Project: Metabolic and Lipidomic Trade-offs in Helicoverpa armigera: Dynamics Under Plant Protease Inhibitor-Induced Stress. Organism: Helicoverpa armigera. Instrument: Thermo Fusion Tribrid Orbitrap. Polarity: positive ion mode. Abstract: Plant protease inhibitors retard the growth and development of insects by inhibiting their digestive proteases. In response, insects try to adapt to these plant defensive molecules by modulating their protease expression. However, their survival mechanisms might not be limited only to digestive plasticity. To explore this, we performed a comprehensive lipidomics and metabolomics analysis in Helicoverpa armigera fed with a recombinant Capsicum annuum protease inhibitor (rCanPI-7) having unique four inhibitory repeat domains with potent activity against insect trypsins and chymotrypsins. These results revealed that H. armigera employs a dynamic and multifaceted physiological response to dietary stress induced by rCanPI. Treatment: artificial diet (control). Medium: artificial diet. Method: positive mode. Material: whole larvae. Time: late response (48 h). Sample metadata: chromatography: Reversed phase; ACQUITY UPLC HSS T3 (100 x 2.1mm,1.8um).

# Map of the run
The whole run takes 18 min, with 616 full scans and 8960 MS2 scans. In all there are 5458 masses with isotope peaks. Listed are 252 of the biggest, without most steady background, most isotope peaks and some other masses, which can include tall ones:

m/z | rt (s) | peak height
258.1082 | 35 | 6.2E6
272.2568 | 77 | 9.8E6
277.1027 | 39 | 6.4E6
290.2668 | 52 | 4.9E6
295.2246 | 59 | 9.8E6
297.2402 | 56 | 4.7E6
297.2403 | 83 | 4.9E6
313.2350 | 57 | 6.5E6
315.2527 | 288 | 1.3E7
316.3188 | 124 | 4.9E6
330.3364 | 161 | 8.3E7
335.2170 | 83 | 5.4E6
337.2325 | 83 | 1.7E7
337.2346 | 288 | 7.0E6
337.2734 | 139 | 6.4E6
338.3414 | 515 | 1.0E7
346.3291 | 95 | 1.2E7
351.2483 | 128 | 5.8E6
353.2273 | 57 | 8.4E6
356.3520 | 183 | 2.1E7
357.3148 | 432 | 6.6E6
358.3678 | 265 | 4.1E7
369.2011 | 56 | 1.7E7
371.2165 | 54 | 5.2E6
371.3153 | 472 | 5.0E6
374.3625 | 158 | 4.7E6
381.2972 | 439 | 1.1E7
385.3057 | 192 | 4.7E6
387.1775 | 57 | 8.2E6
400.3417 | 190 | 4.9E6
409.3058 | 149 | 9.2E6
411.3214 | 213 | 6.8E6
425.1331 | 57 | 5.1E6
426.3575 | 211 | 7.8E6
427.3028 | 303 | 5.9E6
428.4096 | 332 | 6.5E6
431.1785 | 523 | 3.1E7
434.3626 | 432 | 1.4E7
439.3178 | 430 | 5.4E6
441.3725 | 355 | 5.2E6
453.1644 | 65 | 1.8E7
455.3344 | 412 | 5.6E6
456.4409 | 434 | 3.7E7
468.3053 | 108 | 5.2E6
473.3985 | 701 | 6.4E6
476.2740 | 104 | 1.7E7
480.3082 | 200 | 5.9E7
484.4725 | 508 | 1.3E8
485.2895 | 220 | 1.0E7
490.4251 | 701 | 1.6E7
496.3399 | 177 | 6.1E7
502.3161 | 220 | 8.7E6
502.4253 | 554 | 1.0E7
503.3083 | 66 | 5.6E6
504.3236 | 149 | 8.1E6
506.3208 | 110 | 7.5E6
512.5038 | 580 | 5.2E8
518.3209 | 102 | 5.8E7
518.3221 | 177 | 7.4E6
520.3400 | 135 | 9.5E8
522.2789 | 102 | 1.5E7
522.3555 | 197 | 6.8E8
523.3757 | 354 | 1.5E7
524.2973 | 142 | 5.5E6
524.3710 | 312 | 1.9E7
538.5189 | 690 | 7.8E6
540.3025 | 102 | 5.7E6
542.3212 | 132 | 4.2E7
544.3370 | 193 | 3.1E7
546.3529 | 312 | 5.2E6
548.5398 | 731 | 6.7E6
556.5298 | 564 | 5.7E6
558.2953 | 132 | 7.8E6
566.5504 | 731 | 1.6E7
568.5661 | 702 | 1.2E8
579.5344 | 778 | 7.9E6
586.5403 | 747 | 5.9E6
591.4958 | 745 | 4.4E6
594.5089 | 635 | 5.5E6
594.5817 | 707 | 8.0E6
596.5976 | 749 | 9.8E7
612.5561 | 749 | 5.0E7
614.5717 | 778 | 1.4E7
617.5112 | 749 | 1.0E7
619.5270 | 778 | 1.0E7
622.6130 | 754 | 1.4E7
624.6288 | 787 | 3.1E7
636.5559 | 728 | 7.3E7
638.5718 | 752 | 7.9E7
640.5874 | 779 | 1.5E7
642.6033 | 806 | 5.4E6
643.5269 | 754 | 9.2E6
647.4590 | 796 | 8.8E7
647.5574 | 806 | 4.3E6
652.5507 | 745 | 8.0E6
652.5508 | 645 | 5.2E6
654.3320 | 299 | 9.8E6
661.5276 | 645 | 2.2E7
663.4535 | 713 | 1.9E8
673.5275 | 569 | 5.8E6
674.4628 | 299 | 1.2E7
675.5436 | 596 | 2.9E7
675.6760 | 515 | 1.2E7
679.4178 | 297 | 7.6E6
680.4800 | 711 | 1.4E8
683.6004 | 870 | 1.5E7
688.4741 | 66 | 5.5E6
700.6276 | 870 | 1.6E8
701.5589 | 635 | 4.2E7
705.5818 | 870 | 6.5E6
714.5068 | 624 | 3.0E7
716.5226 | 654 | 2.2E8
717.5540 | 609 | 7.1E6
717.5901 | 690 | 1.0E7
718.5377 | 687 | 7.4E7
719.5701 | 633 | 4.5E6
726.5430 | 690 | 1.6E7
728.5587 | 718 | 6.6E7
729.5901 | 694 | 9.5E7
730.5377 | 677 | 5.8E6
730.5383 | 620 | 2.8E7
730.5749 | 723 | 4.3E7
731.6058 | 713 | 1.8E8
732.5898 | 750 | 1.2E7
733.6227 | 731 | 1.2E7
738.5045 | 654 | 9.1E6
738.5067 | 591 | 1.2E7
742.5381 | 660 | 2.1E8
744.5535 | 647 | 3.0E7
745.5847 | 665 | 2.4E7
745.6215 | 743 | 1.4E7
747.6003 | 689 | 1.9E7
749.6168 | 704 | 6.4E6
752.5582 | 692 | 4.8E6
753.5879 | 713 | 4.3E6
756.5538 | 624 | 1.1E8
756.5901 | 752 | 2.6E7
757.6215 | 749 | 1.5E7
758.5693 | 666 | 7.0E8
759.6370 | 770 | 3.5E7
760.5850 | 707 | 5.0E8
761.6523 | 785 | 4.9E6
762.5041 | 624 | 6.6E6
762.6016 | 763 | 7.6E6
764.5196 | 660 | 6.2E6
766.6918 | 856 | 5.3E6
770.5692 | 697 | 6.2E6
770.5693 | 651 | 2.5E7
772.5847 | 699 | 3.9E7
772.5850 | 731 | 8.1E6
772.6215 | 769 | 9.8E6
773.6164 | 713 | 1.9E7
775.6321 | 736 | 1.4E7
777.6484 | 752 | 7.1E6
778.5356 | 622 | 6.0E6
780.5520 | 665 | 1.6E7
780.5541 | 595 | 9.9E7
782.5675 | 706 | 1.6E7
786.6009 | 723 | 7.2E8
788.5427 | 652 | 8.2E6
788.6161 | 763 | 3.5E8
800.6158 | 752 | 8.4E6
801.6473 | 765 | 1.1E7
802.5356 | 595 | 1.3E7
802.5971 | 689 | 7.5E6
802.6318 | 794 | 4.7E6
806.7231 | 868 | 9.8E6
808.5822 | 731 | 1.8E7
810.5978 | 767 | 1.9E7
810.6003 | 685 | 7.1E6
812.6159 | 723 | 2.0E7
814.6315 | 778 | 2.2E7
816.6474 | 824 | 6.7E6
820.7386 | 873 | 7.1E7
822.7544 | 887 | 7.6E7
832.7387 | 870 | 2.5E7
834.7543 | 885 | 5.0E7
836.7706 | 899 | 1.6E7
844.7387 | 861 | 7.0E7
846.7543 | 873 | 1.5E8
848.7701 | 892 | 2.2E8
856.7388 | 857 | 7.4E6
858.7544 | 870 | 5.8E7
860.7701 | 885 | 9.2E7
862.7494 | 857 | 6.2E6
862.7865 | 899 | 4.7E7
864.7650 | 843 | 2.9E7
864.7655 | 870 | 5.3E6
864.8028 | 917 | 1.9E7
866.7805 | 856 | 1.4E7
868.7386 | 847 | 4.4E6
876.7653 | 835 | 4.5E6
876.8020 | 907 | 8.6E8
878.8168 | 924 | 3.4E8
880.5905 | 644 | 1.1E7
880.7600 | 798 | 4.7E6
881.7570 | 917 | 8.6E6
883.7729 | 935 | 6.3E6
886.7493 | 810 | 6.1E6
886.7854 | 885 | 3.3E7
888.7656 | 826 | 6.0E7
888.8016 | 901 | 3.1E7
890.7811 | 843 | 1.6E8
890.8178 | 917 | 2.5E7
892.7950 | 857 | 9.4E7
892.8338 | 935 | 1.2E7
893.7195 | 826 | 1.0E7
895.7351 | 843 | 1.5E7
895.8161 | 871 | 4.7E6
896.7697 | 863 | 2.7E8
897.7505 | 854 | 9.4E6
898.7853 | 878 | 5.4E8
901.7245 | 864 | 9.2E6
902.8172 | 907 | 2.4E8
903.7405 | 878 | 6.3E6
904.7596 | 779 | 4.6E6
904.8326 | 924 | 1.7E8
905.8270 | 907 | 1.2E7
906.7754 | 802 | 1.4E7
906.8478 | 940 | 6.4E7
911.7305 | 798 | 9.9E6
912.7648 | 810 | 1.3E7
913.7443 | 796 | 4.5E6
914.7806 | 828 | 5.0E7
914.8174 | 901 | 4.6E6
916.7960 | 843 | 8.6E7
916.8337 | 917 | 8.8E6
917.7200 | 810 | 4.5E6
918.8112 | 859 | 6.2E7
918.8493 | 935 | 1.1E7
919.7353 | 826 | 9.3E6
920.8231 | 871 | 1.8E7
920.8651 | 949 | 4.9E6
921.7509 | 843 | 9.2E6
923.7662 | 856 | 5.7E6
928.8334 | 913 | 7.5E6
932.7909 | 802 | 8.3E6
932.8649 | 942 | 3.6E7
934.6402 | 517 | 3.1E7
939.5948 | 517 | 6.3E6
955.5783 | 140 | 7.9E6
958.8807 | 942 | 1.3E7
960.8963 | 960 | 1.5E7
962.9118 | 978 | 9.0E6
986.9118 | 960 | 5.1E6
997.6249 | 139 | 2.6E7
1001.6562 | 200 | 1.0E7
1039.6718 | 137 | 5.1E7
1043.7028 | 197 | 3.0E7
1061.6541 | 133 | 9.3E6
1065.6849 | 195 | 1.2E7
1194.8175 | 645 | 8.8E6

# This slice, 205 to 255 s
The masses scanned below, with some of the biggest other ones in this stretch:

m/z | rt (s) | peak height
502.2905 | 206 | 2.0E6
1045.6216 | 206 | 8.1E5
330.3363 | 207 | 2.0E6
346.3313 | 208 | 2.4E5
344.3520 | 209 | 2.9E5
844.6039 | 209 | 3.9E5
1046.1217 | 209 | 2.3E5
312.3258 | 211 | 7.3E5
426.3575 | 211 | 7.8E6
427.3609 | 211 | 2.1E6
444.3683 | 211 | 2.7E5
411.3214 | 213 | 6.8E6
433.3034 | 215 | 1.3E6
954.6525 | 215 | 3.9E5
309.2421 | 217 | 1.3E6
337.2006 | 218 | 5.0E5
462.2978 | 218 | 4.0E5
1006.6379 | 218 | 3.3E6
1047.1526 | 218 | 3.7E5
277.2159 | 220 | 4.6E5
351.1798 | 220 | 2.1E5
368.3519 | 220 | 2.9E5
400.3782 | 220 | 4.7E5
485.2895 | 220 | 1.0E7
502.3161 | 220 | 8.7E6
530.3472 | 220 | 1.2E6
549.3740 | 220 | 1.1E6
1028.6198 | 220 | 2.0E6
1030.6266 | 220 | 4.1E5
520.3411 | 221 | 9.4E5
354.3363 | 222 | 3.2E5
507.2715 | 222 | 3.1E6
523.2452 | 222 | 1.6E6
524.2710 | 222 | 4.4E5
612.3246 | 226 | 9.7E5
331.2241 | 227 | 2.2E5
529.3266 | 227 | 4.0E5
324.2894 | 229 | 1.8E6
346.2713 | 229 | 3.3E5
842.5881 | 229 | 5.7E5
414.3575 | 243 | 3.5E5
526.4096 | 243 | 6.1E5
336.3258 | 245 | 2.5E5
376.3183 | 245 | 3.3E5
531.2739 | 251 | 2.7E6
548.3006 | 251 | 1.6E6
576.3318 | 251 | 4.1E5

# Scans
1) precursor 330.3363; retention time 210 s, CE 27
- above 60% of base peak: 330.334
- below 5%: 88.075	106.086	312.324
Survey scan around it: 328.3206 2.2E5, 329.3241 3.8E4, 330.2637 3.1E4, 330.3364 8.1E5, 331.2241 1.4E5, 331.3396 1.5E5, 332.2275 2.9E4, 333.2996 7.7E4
The ion is C20H44NO2+.
Peak assignments: 330.334 = C20H44NO2+ (precursor); 312.324 = C20H42NO+ (H2O lost)

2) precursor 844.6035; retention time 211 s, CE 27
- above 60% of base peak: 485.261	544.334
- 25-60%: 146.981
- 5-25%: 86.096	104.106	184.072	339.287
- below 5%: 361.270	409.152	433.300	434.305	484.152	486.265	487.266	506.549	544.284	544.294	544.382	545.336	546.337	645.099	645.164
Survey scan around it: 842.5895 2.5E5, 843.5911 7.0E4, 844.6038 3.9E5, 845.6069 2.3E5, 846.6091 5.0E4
By mass alone: 104.106 C5H14NO+, 86.096 C5H12N+.

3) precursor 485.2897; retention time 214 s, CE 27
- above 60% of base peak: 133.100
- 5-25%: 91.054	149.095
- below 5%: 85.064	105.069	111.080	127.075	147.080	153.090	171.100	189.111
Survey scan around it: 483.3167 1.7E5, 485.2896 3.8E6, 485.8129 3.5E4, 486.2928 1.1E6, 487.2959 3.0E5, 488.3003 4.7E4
C29H40O6, [M+H]+: CCCc1ccc(C2OC(C(O)CO)C3OC(c4ccc(CCC)cc4)OC(CCC)C3O2)cc1 or an isomer (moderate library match). Belongs to Benzenoids / Benzene and substituted derivatives.
Peak assignments: 153.090 = C9H13O2+; 149.095 = C10H13O+; 147.080 = C10H11O+; 133.100 = C10H13+; 111.080 = C7H11O+; 105.069 = C8H9+; 91.054 = C7H7+

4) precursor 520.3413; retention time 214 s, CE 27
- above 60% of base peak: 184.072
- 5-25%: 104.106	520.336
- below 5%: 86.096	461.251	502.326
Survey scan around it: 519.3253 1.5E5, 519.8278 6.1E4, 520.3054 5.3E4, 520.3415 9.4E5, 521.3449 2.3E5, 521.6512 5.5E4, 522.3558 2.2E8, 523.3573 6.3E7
Lipid: LPC 18:2 (C26H50NO7P, [M+H]+).
Peak assignments: 520.336 = C26H51NO7P+ (precursor); 502.326 = C26H49NO6P+ (H2O lost); 184.072 = C5H15NO4P+; 104.106 = C5H14NO+

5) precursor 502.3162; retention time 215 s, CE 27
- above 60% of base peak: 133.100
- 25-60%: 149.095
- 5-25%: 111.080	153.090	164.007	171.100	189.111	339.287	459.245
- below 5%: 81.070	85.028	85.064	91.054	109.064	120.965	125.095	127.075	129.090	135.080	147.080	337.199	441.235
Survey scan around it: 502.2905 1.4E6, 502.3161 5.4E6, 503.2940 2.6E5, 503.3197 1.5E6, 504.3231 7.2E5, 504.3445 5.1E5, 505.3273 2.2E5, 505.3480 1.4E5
Comes out with scan 3, and together they fit one molecule, C29H40O6, as [M+H]+ there and [M+NH4]+ here. Level 3: C29H40O6 | [M+NH4]+ | CCCc1ccc(C2OC(C(O)CO)C3OC(c4ccc(CCC)cc4)OC(CCC)C3O2)cc1 or isomer. Belongs to Benzenoids / Benzene and substituted derivatives.
Peak assignments: 189.111 = C9H17O4+; 171.100 = C9H15O3+; 153.090 = C9H13O2+; 149.095 = C10H13O+; 147.080 = C10H11O+; 133.100 = C10H13+; 109.064 = C7H9O+; 91.054 = C7H7+; 85.064 = C5H9O+

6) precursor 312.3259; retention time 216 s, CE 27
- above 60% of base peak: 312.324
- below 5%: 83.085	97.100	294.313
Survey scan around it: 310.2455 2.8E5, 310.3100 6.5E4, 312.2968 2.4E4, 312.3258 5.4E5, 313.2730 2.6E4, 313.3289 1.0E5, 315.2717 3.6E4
The ion is C20H42NO+.
Peak assignments: 312.324 = C20H42NO+ (precursor); 294.313 = C20H40N+ (H2O lost); 97.100 = C7H13+; 83.085 = C6H11+
Structure candidates for C20H41NO [M+H]+, most likely first: 2-[[(Z)-octadec-9-enyl]amino]ethanol, CCCCCCCCC=CCCCCCCCCNCCO 27%; not listed 73%

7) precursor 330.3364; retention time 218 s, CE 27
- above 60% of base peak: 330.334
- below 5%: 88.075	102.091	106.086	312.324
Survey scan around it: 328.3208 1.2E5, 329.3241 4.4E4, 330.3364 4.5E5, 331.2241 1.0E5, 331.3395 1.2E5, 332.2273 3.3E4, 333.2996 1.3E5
The ion is C20H44NO2+. Likely class: Fatty Acyls.
Peak assignments: 330.334 = C20H44NO2+ (precursor); 312.324 = C20H42NO+ (H2O lost)

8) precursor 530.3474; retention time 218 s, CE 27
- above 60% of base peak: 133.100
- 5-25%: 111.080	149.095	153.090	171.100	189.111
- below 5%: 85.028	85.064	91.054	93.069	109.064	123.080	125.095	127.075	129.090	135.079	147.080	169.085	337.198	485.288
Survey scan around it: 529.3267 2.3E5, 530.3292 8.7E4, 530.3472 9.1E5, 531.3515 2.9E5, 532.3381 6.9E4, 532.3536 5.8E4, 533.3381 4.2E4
The ion is C31H48NO6+. Likely class: Benzene and substituted derivatives.
Peak assignments: 189.111 = C9H17O4+; 171.100 = C9H15O3+; 153.090 = C9H13O2+; 149.095 = C10H13O+; 133.100 = C10H13+; 111.080 = C7H11O+

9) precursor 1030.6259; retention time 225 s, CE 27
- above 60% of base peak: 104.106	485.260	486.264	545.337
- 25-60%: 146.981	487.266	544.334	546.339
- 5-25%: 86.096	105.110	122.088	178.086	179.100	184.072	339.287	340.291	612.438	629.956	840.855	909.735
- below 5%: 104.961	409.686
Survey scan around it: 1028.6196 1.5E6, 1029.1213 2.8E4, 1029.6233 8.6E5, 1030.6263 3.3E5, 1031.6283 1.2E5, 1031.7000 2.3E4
By mass alone: 104.106 C5H14NO+, 86.096 C5H12N+.

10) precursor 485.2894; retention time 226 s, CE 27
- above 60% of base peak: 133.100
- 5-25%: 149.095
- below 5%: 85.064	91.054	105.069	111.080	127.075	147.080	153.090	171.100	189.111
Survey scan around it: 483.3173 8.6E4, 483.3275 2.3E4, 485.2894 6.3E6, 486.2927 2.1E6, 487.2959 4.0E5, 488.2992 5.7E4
C29H40O6, [M+H]+: CCCc1ccc(C2OC(C(O)CO)C3OC(c4ccc(CCC)cc4)OC(CCC)C3O2)cc1 or an isomer (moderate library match). Belongs to Benzene and substituted derivatives.
Peak assignments: 153.090 = C9H13O2+; 149.095 = C10H13O+; 147.080 = C10H11O+; 133.100 = C10H13+; 111.080 = C7H11O+; 105.069 = C8H9+; 91.054 = C7H7+

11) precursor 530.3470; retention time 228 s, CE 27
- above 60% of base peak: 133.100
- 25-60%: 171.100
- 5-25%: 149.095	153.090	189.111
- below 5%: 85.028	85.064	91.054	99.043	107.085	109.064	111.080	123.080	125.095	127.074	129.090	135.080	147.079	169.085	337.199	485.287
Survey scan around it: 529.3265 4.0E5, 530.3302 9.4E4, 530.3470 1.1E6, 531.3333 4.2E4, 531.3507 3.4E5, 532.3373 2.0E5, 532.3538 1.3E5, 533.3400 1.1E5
Likely formula C31H44O6 ([M+NH4]+, ion C31H48NO6+). Likely class: Benzene and substituted derivatives.
Peak assignments: 189.111 = C9H17O4+; 171.100 = C9H15O3+; 153.090 = C9H13O2+; 149.095 = C10H13O+; 133.100 = C10H13+; 111.080 = C7H11O+

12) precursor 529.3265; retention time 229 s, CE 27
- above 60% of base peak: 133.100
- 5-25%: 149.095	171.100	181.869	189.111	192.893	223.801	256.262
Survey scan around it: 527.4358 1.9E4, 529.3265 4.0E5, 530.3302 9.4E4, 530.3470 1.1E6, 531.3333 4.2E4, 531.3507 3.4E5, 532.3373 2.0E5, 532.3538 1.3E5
Formula candidates: C30H45N2O6+ 0.67. If C30H45N2O6+: assigned product ions: 256.262 C16H34NO+, 189.111 C9H17O4+, 171.100 C9H15O3+, 149.095 C10H13O+, 133.100 C10H13+.

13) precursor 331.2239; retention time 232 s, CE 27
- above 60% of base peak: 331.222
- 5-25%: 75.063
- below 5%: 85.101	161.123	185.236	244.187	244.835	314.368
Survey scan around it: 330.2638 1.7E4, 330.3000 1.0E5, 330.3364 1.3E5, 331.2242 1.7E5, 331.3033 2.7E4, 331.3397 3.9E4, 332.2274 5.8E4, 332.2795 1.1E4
The ion is C19H32NaO3+. Another ion of the same compound would help confirm this.

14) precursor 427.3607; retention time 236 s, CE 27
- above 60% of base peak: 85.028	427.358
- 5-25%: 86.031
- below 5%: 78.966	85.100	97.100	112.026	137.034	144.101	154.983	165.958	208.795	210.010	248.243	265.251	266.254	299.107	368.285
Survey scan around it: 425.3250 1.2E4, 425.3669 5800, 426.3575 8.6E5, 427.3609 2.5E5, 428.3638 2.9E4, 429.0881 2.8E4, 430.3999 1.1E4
The ion is C25H48NO4+. Likely class: Fatty Acyls. What was isolated is the M+1 isotope of that ion.

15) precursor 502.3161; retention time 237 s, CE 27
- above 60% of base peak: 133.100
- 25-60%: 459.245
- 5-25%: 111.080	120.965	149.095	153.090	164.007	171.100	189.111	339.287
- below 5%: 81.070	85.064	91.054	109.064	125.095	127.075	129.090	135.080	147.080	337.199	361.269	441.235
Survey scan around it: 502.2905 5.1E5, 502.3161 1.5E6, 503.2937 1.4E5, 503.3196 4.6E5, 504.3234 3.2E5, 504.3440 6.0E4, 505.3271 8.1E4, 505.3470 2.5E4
This mass peaks at the same time as that of scan 3, and the two masses fit one molecule, C29H40O6, as [M+H]+ there and [M+NH4]+ here. [M+NH4]+ of C29H40O6, probably CCCc1ccc(C2OC(C(O)CO)C3OC(c4ccc(CCC)cc4)OC(CCC)C3O2)cc1. Likely class: Benzene and substituted derivatives.
Peak assignments: 339.287 = C21H39O3+; 189.111 = C9H17O4+; 171.100 = C9H15O3+; 153.090 = C9H13O2+; 149.095 = C10H13O+; 133.100 = C10H13+; 127.075 = C7H11O2+; 111.080 = C7H11O+
Structure candidates for C29H40O6 [M+NH4]+, most likely first: CCCc1ccc(C2OC(C(O)CO)C3OC(c4ccc(CCC)cc4)OC(CCC)C3O2)cc1 90%; not listed 10%

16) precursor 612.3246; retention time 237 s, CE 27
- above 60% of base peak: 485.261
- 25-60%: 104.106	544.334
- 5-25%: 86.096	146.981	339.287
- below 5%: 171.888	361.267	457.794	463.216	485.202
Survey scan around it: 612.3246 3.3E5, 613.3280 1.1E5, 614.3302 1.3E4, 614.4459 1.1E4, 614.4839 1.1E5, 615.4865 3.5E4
By mass alone: 104.106 C5H14NO+, 86.096 C5H12N+.

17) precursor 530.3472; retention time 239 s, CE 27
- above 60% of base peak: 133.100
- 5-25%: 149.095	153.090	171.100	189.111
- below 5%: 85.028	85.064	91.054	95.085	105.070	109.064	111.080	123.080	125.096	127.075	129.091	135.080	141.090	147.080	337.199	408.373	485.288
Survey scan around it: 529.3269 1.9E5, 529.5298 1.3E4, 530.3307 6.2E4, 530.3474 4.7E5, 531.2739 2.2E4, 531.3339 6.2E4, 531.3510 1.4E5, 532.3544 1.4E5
Likely formula C31H44O6 ([M+NH4]+, ion C31H48NO6+). Likely class: Benzene and substituted derivatives.
Peak assignments: 189.111 = C9H17O4+; 171.100 = C9H15O3+; 153.090 = C9H13O2+; 149.095 = C10H13O+; 133.100 = C10H13+; 111.080 = C7H11O+

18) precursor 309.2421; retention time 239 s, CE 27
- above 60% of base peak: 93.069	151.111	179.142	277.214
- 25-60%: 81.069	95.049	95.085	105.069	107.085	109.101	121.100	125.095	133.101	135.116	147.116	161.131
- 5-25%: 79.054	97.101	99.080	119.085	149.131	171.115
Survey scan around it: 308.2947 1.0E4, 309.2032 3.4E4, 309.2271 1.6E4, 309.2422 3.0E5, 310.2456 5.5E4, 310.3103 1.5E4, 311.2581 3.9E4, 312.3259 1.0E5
Probably FA 18:3;O methyl ester, C19H32O3, as [M+H]+.
Peak assignments: 277.214 = C18H29O2+ (CH4O lost); 179.142 = C12H19O+; 161.131 = C12H17+; 151.111 = C10H15O+; 149.131 = C11H17+; 147.116 = C11H15+; 135.116 = C10H15+; 133.101 = C10H13+; 125.095 = C8H13O+; 121.100 = C9H13+; 119.085 = C9H11+; 109.101 = C8H13+; 107.085 = C8H11+; 105.069 = C8H9+; 99.080 = C6H11O+; 97.101 = C7H13+; 95.085 = C7H11+; 95.049 = C6H7O+; 93.069 = C7H9+; 81.069 = C6H9+; 79.054 = C6H7+

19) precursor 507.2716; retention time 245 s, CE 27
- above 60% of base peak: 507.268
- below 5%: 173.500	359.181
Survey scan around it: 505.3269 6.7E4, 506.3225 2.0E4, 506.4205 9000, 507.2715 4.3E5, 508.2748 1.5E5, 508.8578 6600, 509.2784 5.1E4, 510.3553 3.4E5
Appears at about the same time as scan 15, and together they fit one molecule, C29H40O6, as [M+NH4]+ there and [M+Na]+ here. That would make the ion C29H40NaO6+.

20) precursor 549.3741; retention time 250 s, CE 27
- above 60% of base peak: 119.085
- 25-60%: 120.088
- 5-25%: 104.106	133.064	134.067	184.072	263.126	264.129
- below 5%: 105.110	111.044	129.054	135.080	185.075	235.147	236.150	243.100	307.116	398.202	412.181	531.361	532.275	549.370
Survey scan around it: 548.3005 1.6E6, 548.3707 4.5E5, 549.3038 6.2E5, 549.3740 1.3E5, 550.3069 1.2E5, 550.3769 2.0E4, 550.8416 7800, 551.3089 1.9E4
Tentatively the lipid LPC 20:2 (C28H54NO7P, [M+H]+). What was isolated is the M+1 isotope of that ion. The spectrum may be mixed.

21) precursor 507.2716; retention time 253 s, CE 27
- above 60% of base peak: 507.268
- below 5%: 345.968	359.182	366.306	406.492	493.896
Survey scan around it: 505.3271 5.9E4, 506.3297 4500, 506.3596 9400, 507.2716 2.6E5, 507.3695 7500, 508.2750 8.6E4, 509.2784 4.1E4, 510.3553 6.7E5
This mass peaks at the same time as that of scan 15, and the two masses fit one molecule, C29H40O6, as [M+NH4]+ there and [M+Na]+ here. That would make the ion C29H40NaO6+.

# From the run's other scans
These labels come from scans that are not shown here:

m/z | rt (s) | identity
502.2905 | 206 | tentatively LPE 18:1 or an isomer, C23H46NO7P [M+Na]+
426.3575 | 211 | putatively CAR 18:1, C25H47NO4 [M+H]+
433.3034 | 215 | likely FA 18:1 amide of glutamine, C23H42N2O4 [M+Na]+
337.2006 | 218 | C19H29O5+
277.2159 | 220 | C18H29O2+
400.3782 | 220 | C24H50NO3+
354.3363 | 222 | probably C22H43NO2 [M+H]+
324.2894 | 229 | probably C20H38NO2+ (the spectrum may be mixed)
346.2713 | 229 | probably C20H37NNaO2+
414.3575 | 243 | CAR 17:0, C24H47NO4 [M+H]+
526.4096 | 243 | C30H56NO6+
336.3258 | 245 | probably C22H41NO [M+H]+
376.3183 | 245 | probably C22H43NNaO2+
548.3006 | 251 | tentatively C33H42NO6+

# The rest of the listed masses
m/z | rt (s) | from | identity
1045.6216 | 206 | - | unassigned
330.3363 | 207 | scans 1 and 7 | C20H44NO2+
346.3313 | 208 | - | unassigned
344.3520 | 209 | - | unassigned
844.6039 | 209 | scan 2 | unassigned
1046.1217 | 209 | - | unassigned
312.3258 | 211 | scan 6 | C20H42NO+
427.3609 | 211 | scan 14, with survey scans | probably an isotope peak of 426.3575
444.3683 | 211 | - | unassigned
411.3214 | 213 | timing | probably [M+H]+ of the molecule that gives 433.3034 (likely FA 18:1 amide of glutamine)
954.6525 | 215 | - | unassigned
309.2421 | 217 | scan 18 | likely FA 18:3;O methyl ester, C19H32O3 [M+H]+
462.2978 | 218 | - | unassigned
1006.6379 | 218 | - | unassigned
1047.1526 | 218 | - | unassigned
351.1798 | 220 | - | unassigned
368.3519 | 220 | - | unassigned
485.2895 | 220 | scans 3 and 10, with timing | probably [M+H]+ of the molecule that gives 502.3161 (C29H40O6)
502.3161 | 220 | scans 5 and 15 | likely CCCc1ccc(C2OC(C(O)CO)C3OC(c4ccc(CCC)cc4)OC(CCC)C3O2)cc1, C29H40O6 [M+NH4]+
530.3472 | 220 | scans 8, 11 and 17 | probably C31H44O6 [M+NH4]+
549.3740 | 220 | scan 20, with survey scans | probably an isotope peak of 548.3707
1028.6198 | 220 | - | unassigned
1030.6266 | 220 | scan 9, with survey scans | probably an isotope peak of 1028.6198
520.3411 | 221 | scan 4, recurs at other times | LPC 18:2, C26H50NO7P [M+H]+ (perhaps background, or a peak's tail)
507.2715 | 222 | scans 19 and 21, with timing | probably [M+Na]+ of the molecule that gives 502.3161 (C29H40O6)
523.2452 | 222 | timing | probably [M+K]+ of the molecule that gives 502.3161 (C29H40O6)
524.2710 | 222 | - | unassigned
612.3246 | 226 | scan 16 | unassigned
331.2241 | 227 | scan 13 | probably C19H32NaO3+
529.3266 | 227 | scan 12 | unassigned
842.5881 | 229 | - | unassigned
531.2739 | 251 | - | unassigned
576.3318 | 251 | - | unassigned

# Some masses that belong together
- At 215 s, 2 masses probably come from one molecule, likely FA 18:1 amide of glutamine (C23H42N2O4): 433.3034 [M+Na]+ and 411.3214 [M+H]+.
- At 220 s, 4 masses probably come from one molecule, likely CCCc1ccc(C2OC(C(O)CO)C3OC(c4ccc(CCC)cc4)OC(CCC)C3O2)cc1 (C29H40O6): 502.3161 [M+NH4]+, 485.2895 [M+H]+, 507.2715 [M+Na]+ and 523.2452 [M+K]+.